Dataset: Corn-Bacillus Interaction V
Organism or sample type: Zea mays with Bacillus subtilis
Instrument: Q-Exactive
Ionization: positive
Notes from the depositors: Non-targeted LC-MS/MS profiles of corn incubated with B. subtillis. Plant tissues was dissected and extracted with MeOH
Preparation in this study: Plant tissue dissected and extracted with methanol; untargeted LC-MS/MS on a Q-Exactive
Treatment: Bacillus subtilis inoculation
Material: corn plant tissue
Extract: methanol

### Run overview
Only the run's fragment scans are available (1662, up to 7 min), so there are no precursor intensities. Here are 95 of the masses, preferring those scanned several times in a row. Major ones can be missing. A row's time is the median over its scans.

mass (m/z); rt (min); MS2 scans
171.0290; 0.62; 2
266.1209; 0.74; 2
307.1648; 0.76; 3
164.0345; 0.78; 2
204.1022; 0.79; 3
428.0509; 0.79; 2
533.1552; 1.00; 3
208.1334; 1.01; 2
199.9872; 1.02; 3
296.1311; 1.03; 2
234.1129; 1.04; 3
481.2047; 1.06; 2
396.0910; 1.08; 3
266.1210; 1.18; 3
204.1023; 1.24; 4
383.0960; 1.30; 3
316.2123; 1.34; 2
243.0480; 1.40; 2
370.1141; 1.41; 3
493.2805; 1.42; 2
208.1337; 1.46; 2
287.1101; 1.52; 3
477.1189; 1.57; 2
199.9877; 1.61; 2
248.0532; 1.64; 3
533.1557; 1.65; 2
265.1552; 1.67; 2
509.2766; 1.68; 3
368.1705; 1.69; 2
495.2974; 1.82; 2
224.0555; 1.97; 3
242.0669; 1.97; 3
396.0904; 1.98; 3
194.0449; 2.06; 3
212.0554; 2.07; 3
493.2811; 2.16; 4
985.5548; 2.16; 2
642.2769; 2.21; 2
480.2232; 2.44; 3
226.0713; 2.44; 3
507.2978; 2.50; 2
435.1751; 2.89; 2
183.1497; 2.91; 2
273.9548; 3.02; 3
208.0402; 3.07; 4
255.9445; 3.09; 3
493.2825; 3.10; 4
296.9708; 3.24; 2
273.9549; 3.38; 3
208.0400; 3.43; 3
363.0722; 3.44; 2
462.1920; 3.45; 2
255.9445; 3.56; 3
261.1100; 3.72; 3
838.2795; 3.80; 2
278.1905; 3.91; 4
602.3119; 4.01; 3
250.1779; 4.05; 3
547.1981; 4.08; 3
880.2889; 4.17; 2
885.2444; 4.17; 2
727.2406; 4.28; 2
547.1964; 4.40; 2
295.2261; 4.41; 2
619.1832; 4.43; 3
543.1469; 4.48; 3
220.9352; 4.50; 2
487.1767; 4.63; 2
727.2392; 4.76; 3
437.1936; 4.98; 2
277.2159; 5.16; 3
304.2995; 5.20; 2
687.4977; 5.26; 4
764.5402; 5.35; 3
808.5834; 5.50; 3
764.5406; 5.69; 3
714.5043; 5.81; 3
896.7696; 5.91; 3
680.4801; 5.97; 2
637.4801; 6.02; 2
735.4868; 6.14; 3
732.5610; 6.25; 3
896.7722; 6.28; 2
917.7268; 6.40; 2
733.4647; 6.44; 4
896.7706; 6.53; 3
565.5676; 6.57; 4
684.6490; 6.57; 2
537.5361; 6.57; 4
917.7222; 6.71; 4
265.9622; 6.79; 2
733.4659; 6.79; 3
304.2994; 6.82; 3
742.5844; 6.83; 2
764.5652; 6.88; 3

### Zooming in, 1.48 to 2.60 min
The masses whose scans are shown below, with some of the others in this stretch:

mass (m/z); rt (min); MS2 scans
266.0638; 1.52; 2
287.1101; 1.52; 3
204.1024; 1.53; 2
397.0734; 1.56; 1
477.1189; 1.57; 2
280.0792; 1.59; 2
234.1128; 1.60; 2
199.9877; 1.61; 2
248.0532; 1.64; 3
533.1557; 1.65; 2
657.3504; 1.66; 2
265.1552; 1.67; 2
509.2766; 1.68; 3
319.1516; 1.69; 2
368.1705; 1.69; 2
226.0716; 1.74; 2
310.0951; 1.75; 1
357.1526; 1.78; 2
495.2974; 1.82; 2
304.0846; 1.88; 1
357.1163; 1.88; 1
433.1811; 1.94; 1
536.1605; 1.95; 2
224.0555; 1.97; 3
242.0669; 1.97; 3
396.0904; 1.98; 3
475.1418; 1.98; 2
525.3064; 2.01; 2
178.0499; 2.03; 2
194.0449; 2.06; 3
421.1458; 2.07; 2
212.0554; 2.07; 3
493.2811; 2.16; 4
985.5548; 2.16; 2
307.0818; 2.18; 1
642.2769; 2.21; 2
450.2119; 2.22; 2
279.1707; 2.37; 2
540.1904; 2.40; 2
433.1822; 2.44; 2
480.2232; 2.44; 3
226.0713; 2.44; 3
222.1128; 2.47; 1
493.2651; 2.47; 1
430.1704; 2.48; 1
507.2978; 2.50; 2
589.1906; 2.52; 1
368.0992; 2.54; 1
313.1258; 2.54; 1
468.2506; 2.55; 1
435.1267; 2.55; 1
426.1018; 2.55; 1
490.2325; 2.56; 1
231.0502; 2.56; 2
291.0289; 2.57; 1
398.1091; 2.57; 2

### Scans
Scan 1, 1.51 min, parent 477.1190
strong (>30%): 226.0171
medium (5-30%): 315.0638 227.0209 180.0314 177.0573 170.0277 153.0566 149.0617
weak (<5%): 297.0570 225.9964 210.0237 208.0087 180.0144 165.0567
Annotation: C18H25N2O11S+; most likely C18H24N2O11S as [M+H]+. No structure assigned. (p = 0.73).
Assigned peaks: 315.0638 C12H15N2O6S+; 226.0171 C9H8NO4S+; 210.0237 C5H8NO8+; 208.0087 C5H6NO8+; 180.0144 C4H6NO7+; 170.0277 C7H8NO2S+

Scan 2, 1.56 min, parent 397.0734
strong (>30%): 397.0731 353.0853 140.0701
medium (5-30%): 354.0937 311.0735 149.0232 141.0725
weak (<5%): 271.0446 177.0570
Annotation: C15H18NaO11+; most likely C15H18O11 as [M+Na]+. No structure assigned.

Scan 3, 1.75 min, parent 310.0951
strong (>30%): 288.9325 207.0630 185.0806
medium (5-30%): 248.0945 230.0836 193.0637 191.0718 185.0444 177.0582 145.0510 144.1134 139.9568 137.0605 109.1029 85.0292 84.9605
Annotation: Small ions: 137.0605 C8H9O2+, 85.0292 C4H5O2+.

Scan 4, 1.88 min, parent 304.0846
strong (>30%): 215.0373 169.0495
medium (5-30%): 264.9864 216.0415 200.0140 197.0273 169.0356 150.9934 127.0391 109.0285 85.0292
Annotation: Ranked ion formulas (unconfirmed): C12H18NO6S+ 0.25. Small ions: 85.0292 C4H5O2+.

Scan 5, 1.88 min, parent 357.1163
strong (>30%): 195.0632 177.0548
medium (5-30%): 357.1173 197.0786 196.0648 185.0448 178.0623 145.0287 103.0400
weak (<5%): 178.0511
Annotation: Ion formula probably C16H21O9+. Another ion of the same compound would help confirm this.

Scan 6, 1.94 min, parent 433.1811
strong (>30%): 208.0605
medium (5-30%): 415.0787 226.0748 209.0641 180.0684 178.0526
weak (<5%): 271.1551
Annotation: Ranked ion formulas (unconfirmed): C22H29N2O5S+ 0.11.

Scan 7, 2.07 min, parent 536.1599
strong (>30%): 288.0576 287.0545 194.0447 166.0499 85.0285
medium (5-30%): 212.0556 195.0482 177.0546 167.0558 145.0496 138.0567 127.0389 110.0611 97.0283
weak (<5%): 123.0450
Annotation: Ion formula probably C21H30NO15+. (p = 0.51).
Assigned peaks: 288.0576 C7H14NO11+; 287.0545 C15H11O6+; 212.0556 C9H10NO5+; 194.0447 C9H8NO4+; 177.0546 C10H9O3+; 166.0499 C8H8NO3+; 145.0496 C6H9O4+; 127.0389 C6H7O3+; 123.0450 C7H7O2+; 97.0283 C5H5O2+; 85.0285 C4H5O2+

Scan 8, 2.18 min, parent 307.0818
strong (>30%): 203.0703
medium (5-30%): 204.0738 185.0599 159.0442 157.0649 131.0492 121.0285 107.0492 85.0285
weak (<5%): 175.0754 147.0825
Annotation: Losses from the precursor: C6H8O6 to 131.0492. Small ions: 85.0285 C4H5O2+.

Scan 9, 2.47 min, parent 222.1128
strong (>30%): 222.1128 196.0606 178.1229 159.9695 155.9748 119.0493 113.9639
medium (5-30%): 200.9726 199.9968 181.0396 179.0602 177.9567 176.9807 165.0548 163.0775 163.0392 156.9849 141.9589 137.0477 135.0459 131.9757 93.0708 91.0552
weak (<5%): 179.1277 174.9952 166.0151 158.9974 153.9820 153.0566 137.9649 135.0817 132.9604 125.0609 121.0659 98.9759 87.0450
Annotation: Ion formula probably C12H16NO3+. Much of the strong signal is not assigned to this ion.

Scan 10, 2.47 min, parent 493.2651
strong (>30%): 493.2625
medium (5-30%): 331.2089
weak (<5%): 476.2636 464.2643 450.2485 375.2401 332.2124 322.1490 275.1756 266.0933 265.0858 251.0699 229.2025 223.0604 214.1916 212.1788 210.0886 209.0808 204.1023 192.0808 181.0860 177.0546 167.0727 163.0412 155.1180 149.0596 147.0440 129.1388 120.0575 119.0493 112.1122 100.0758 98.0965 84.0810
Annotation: Ion formula probably C21H42NaO11+. A better scan would help confirm this. (p = 0.67).
Assigned peaks: 493.2625 precursor; 375.2401 C19H35O7+; 331.2089 C15H32NaO6+; 223.0604 C11H11O5+; 209.0808 C11H13O4+; 181.0860 C10H13O3+; 177.0546 C10H9O3+; 149.0596 C9H9O2+; 147.0440 C9H7O2+; 119.0493 C8H7O+

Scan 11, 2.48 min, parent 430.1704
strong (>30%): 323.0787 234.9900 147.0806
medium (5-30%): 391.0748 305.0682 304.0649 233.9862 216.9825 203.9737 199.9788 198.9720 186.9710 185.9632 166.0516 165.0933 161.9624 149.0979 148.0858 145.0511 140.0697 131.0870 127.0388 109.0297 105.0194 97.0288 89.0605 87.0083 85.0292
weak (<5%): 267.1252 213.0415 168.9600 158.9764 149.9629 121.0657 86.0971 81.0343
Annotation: Composition C19H28NO10+; not identified further. A better scan would help confirm this.

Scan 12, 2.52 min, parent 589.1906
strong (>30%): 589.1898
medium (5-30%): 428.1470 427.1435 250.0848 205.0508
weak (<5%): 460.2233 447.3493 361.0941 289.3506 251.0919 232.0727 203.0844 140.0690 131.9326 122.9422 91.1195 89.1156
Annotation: C27H34NaO13+; most likely C27H34O13 as [M+Na]+. No structure assigned. (p = 0.82).
Assigned peaks: 589.1898 precursor; 361.0941 C18H17O8+; 251.0919 C13H15O5+; 250.0848 C13H14O5+•; 232.0727 C13H12O4+•; 205.0508 C11H9O4+

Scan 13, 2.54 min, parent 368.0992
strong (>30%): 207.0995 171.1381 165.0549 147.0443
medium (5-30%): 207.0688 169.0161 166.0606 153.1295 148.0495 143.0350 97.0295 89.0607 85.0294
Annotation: C16H18NO9+; most likely C16H14O9 as [M+NH4]+. No structure assigned. (p = 0.89).
Assigned peaks: 165.0549 C9H9O3+; 147.0443 C9H7O2+; 89.0607 C4H9O2+; 85.0294 C4H5O2+

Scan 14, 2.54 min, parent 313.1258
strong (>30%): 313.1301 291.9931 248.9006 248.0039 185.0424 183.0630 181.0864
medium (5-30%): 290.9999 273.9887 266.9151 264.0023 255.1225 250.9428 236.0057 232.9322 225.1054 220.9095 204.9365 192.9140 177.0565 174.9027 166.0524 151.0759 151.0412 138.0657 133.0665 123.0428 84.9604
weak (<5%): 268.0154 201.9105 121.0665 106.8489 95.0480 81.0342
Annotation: Small ions: 138.0657 C6H8N3O+, 81.0342 C5H5O+.

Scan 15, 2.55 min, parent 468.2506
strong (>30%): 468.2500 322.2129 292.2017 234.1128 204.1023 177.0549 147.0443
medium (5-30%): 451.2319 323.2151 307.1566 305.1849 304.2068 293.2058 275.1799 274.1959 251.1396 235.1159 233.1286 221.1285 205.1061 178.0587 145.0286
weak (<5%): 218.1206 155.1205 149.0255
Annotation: Tentatively COc1cc(C=CC(=O)NCCCCNCCCNC(=O)C=Cc2ccc(O)cc2)ccc1O or a related isomer (C26H33N3O5, [M+H]+). (p = 0.52).
Candidates for C26H33N3O5 [M+H]+, with the chance of each: COc1cc(C=CC(=O)NCCCCNCCCNC(=O)C=Cc2ccc(O)cc2)ccc1O (4%); COc1cc(C=CC(=O)NCCCN(CCCCN)C(=O)C=Cc2ccc(O)cc2)ccc1O (4%); COc1cc(C=CC(=O)NCCCNCCCCNC(=O)C=Cc2ccc(O)cc2)ccc1O (3%); COc1cc(C=CC(=O)N(CCCCN)CCCNC(=O)C=Cc2ccc(O)cc2)ccc1O (3%); something else (86%)
Assigned peaks: 468.2500 precursor; 322.2129 C17H28N3O3+; 305.1849 C17H25N2O3+; 304.2068 C22H26N+; 292.2017 C16H26N3O2+; 275.1799 C21H23+; 251.1396 C13H19N2O3+; 234.1128 C13H16NO3+; 233.1286 C13H17N2O2+; 221.1285 C12H17N2O2+; 204.1023 C12H14NO2+; 177.0549 C10H9O3+; 147.0443 C9H7O2+; 145.0286 C9H5O2+

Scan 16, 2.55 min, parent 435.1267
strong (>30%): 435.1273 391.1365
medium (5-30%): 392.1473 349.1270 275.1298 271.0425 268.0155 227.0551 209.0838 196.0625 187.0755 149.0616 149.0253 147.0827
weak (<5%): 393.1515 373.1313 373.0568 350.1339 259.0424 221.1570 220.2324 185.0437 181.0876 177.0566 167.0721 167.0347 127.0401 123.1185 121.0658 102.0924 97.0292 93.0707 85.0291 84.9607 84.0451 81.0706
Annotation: C19H24NaO10+; most likely C19H24O10 as [M+Na]+. No structure assigned. (p = 0.79).
Candidates for C19H24O10 [M+Na]+, with the chance of each: C=CCc1ccc(OC2OC(COC(=O)CC(=O)O)C(O)C(O)C2O)c(OC)c1 (14%); something else (86%)
Assigned peaks: 435.1273 precursor; 391.1365 C18H24NaO8+; 349.1270 C16H22NaO7+; 271.0425 C9H12NaO8+; 259.0424 C8H12NaO8+; 227.0551 C10H11O6+; 187.0755 C12H11O2+; 185.0437 C8H9O5+; 167.0347 C8H7O4+; 121.0658 C8H9O+; 97.0292 C5H5O2+; 93.0707 C7H9+; 85.0291 C4H5O2+; 81.0706 C6H9+

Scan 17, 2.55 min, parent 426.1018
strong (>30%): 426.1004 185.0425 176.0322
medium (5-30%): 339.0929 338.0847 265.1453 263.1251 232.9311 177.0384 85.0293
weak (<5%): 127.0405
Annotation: C16H21NNaO11+; most likely C16H21NO11 as [M+Na]+. No structure assigned. (p = 0.80).
Assigned peaks: 426.1004 precursor; 339.0929 C12H19O11+; 338.0847 C13H17NNaO8+; 263.1251 C13H20NaO4+; 185.0425 C6H10NaO5+; 176.0322 C7H7NNaO3+; 85.0293 C4H5O2+

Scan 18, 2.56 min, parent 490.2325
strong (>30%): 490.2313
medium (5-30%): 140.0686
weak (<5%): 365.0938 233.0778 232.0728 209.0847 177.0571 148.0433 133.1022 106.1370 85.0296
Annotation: Elutes with scan 15, and the two masses fit one molecule, C26H33N3O5, as [M+H]+ there and [M+Na]+ here. That would make the ion C26H33N3NaO5+.
Candidates for C26H33N3O5 [M+Na]+, with the chance of each: COc1cc(C=CC(=O)N(CCCCN)CCCNC(=O)C=Cc2ccc(O)cc2)ccc1O (6%); COc1cc(C=CC(=O)N(CCCN)CCCCNC(=O)C=Cc2ccc(O)cc2)ccc1O (4%); COc1cc(C=CC(=O)N(CCCCNCCCN)C(=O)C=Cc2ccc(O)cc2)ccc1O (in silico) (3%); COc1cc(C=CC(=O)NCCCCN(CCCN)C(=O)C=Cc2ccc(O)cc2)ccc1O (3%); COc1cc(C=CC(=O)NCCCN(CCCCN)C(=O)C=Cc2ccc(O)cc2)ccc1O (3%); something else (81%)
Assigned peaks: 490.2313 precursor; 233.0778 C11H14NaO4+; 209.0847 C14H11NO+•; 177.0571 C13H7N+•; 140.0686 C5H11NNaO2+; 133.1022 C10H13+

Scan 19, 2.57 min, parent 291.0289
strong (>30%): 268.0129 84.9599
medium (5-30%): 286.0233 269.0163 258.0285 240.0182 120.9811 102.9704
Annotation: Reads as calcium adduct ion (CaC11H11N2O5+). (p = 0.65)

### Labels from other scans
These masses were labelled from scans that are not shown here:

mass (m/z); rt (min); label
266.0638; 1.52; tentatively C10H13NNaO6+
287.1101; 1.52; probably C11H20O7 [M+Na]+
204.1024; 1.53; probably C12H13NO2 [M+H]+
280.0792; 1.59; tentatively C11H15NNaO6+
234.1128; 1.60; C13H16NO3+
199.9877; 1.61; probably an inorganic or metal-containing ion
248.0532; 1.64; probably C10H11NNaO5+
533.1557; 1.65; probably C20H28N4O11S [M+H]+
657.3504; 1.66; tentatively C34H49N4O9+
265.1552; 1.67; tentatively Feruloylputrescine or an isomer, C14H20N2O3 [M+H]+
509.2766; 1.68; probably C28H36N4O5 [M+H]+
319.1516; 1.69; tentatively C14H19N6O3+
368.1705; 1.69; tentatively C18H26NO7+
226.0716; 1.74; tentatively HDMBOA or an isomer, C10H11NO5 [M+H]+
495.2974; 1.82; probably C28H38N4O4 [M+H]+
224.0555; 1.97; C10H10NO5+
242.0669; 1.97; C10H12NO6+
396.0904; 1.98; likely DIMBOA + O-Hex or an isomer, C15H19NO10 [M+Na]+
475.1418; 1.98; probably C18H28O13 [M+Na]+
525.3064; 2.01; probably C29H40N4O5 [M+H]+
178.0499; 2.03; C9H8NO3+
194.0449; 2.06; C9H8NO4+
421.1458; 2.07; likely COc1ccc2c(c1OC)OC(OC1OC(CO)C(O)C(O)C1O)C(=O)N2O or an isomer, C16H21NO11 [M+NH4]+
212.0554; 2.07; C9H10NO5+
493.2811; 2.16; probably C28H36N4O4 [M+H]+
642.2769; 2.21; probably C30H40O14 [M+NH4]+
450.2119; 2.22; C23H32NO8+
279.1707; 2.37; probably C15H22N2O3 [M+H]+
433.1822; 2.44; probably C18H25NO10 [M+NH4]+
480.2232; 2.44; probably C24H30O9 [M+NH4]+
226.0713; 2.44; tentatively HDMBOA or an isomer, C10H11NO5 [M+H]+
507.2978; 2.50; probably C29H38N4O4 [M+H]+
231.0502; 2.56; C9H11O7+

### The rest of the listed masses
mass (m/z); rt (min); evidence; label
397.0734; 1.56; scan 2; probably C15H18O11 [M+Na]+
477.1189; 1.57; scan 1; probably C18H24N2O11S [M+H]+
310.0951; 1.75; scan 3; unlabelled
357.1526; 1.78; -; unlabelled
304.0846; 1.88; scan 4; unlabelled
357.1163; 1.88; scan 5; tentatively C16H21O9+
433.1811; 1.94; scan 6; unlabelled
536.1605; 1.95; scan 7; tentatively C21H30NO15+
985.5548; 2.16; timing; probably [2M+H]+ of the molecule that gives 493.2811 (C28H36N4O4)
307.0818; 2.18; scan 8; unlabelled
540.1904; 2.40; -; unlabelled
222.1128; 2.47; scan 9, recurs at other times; tentatively C12H16NO3+ (the spectrum may be mixed) (perhaps background, or a peak's tail)
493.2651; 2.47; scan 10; tentatively C21H42NaO11+
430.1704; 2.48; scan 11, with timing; probably [M+NH4]+ of the molecule that gives 435.1267 (C19H24O10)
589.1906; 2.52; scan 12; probably C27H34O13 [M+Na]+
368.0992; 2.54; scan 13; probably C16H14O9 [M+NH4]+
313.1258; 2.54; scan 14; unlabelled
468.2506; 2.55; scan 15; tentatively COc1cc(C=CC(=O)NCCCCNCCCNC(=O)C=Cc2ccc(O)cc2)ccc1O or an isomer, C26H33N3O5 [M+H]+
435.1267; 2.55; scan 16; probably C19H24O10 [M+Na]+
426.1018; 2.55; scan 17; probably C16H21NO11 [M+Na]+
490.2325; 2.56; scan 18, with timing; probably [M+Na]+ of the molecule that gives 468.2506 (C26H33N3O5)
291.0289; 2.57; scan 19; probably a calcium adduct ion
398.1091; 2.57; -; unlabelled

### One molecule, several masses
- At 2.16 min, 2 masses probably come from one molecule, C28H36N4O4: 493.2811 [M+H]+ and 985.5548 [2M+H]+.
- At 2.55 min, 2 masses probably come from one molecule, tentatively COc1cc(C=CC(=O)NCCCCNCCCNC(=O)C=Cc2ccc(O)cc2)ccc1O or an isomer (C26H33N3O5): 468.2506 [M+H]+ and 490.2325 [M+Na]+.
- At 2.55 min, 2 masses probably come from one molecule, C19H24O10: 435.1267 [M+Na]+ and 430.1704 [M+NH4]+.